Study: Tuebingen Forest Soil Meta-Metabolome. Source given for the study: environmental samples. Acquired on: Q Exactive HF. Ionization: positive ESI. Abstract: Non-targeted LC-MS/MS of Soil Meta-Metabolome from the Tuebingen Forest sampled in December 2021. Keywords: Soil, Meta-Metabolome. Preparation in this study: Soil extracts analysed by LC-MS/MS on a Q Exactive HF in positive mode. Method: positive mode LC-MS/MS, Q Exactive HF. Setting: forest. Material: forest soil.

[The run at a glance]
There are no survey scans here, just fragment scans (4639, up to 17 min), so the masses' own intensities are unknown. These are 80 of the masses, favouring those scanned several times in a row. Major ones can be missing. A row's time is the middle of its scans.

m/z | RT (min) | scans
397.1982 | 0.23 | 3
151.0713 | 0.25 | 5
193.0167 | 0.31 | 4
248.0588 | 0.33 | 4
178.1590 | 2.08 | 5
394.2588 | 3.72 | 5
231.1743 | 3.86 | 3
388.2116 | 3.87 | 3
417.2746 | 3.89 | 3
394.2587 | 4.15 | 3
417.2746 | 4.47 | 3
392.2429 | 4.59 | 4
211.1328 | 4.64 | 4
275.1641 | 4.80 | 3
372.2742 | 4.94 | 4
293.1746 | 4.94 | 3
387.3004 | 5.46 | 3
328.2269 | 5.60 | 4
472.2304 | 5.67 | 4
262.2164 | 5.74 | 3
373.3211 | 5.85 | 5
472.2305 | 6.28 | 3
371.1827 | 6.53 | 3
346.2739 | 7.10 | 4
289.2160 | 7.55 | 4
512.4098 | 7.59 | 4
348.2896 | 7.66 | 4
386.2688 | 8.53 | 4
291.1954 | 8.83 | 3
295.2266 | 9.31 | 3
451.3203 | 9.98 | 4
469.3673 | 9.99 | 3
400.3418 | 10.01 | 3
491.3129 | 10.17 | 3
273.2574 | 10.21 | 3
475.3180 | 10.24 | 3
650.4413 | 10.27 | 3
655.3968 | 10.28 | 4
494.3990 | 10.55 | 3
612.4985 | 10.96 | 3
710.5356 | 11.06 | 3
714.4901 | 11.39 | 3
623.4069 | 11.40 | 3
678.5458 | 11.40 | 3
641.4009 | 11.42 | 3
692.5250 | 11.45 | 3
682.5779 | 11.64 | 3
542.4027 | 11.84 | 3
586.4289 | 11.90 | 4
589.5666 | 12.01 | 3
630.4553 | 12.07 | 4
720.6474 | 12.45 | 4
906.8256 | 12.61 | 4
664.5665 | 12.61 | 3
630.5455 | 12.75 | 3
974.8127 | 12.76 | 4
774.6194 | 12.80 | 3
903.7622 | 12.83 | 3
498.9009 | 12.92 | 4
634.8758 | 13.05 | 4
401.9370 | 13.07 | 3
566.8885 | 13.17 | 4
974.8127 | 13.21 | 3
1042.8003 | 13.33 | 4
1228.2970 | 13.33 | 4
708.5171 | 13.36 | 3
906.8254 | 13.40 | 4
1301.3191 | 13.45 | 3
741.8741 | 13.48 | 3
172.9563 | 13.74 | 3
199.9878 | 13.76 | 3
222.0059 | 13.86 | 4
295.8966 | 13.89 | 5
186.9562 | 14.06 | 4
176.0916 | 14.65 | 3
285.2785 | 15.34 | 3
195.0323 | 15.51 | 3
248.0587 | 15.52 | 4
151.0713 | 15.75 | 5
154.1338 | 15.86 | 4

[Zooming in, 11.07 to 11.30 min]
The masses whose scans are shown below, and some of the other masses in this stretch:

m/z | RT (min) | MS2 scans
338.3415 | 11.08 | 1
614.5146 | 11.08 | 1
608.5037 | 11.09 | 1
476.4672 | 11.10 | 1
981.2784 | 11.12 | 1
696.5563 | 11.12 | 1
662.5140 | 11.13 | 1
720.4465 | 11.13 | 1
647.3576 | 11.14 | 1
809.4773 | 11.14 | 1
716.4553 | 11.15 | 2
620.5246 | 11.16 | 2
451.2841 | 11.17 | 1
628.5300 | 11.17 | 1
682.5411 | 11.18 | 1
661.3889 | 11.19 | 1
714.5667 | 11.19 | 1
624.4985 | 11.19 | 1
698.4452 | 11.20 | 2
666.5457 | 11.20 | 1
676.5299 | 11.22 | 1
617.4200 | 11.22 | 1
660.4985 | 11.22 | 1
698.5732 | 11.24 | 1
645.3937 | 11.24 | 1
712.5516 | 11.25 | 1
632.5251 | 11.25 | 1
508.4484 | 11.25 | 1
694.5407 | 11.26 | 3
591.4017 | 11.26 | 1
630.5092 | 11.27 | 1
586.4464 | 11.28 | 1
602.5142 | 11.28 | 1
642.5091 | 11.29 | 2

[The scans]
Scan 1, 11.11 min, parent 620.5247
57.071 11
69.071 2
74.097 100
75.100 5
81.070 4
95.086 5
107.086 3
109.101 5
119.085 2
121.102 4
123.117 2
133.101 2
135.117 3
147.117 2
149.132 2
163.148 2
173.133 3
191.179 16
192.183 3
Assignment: Best ion formula, uncertain: C38H70NO5+. Estimated probability 0.77.

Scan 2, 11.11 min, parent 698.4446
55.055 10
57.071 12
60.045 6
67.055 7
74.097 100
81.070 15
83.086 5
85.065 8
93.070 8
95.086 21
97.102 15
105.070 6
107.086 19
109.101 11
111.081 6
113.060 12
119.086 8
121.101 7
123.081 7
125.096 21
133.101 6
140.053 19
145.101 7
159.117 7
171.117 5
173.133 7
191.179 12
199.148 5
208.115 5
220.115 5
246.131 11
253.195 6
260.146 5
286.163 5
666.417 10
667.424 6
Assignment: Fragments with one fitting formula: 125.096 C8H13O+, 107.086 C8H11+, 95.086 C7H11+, 81.070 C6H9+, 74.097 C4H12N+.

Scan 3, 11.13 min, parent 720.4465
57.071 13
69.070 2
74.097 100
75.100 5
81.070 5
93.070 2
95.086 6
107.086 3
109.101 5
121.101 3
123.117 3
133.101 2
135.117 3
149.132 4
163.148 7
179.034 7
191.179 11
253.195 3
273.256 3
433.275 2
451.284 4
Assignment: Fragments with one fitting formula: 163.148 C12H19+, 95.086 C7H11+, 81.070 C6H9+, 74.097 C4H12N+. Ranked ion formulas (unconfirmed): C43H62NO8+ 0.56. The first would be C43H61NO8 as [M+H]+.

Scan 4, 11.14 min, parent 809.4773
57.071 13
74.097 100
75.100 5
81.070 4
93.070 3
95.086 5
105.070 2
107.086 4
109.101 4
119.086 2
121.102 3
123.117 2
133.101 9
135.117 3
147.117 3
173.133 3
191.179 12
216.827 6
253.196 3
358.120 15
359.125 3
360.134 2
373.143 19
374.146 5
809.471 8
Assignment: Fragments with one fitting formula: 74.097 C4H12N+.

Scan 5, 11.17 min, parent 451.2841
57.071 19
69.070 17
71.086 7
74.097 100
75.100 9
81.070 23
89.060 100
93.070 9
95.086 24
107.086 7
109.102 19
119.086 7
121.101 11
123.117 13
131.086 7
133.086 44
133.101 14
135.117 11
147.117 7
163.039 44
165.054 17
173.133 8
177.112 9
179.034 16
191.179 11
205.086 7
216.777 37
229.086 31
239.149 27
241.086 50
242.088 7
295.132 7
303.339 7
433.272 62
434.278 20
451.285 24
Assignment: Fragments with one fitting formula: 109.102 C8H13+, 95.086 C7H11+, 89.060 C4H9O2+, 81.070 C6H9+, 74.097 C4H12N+.

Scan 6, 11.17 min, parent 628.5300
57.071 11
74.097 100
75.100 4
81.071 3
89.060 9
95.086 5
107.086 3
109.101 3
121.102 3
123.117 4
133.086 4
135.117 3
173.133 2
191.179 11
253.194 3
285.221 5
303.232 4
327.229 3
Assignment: Assigned product ions: 285.221 C20H29O+, 191.179 C14H23+, 57.071 C4H9+. Ion formula C40H70NO4+; adduct and structure open. Estimated probability 1.00.

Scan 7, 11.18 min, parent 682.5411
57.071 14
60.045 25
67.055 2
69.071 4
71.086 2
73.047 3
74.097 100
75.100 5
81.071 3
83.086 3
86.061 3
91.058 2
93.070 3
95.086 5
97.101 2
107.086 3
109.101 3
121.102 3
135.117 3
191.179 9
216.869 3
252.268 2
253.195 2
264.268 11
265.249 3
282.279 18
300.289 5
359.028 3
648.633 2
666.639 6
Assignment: Fragments with one fitting formula: 95.086 C7H11+, 74.097 C4H12N+. Ranked ion formulas (unconfirmed): C43H72NO5+ 0.43.

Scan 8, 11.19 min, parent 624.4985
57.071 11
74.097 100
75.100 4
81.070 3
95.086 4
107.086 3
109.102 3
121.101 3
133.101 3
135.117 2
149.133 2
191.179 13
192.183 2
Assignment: Peaks explained: 191.179 C14H23+, 57.071 C4H9+. Ion formula C40H66NO4+; adduct and structure open. Estimated probability 0.98.

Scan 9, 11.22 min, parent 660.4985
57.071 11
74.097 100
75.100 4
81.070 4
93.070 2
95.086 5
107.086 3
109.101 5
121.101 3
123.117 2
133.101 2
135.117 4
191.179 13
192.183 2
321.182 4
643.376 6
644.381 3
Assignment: Fragments with one fitting formula: 95.086 C7H11+, 74.097 C4H12N+. Ranked ion formulas (unconfirmed): C43H66NO4+ 0.64.

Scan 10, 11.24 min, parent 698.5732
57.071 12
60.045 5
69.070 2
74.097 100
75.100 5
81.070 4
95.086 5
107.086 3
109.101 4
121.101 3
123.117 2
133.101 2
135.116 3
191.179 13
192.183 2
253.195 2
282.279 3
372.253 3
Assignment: Fragments with one fitting formula: 74.097 C4H12N+. Ranked ion formulas (unconfirmed): C44H76NO5+ 0.26.

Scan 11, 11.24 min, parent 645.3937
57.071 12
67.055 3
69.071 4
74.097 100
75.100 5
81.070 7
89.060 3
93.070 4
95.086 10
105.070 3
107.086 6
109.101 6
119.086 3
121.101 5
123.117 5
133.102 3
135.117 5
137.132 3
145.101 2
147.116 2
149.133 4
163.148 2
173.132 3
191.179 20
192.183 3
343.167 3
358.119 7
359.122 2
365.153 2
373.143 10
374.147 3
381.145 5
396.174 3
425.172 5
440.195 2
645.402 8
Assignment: Fragments with one fitting formula: 109.101 C8H13+, 107.086 C8H11+, 95.086 C7H11+, 81.070 C6H9+, 74.097 C4H12N+.

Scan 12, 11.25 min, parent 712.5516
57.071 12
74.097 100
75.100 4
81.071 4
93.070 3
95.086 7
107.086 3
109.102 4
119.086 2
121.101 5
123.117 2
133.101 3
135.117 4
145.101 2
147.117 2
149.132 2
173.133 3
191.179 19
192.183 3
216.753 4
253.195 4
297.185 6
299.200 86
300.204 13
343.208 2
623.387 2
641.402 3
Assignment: Fragments with one fitting formula: 95.086 C7H11+, 74.097 C4H12N+. Ranked ion formulas (unconfirmed): C44H74NO6+ 0.57.

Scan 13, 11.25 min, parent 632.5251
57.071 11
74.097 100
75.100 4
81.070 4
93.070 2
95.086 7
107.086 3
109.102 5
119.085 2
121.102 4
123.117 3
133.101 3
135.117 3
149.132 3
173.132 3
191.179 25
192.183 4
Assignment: Best ion formula, uncertain: C39H70NO5+. Another ion of the same compound would help confirm this. Estimated probability 0.84.

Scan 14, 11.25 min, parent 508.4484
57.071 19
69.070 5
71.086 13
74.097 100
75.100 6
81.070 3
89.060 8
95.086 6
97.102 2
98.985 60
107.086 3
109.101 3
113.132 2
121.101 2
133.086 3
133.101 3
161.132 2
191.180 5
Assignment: Ranked ion formulas (unconfirmed): C28H63NO4P+ 0.74. If C28H63NO4P+: assigned ions: 98.985 H4O4P+, 95.086 C7H11+, 74.097 C4H12N+, 71.086 C5H11+, 69.070 C5H9+, 57.071 C4H9+.

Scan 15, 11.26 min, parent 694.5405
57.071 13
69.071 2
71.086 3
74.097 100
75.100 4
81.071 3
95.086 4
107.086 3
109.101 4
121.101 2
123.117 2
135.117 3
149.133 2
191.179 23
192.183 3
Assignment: Peaks explained: 191.179 C14H23+, 74.097 C4H12N+, 57.071 C4H9+. Best ion formula, uncertain: C44H72NO5+. Estimated probability 0.53.

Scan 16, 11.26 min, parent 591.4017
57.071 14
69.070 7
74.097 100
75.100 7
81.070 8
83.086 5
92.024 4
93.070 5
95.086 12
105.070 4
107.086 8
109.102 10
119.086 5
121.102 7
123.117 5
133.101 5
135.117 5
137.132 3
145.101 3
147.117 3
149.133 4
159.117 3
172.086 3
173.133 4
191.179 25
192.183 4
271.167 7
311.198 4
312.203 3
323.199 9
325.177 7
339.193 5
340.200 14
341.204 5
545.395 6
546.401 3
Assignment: Ion formula C36H56NaO5+; adduct and structure open. Another ion of the same compound would help confirm this. Some main peaks are unassigned, so the spectrum may be mixed.

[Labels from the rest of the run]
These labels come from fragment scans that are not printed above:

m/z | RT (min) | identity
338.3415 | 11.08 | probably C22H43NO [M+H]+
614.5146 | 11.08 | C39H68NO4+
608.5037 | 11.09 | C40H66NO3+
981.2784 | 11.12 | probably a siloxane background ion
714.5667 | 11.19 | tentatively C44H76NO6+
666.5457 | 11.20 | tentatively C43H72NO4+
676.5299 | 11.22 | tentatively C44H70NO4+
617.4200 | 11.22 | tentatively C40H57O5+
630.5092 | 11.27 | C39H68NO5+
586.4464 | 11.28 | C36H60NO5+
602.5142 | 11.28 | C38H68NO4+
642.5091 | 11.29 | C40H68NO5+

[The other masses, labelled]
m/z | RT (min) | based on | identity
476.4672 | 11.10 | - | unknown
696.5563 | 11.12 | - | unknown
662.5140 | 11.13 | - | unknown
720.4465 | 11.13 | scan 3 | unknown
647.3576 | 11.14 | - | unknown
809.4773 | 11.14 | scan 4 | unknown
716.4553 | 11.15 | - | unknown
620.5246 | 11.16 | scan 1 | tentatively C38H70NO5+
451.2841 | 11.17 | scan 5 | unknown
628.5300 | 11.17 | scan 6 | C40H70NO4+
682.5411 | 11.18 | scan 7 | unknown
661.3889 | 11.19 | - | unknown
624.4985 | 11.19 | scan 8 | C40H66NO4+
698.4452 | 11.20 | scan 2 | unknown
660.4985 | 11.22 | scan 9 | unknown
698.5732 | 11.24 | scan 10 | unknown
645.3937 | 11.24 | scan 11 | unknown
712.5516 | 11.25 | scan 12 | unknown
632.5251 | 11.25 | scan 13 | tentatively C39H70NO5+
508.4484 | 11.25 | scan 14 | unknown
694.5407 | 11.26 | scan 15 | tentatively C44H72NO5+
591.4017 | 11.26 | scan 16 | probably C36H56NaO5+ (the spectrum may be mixed)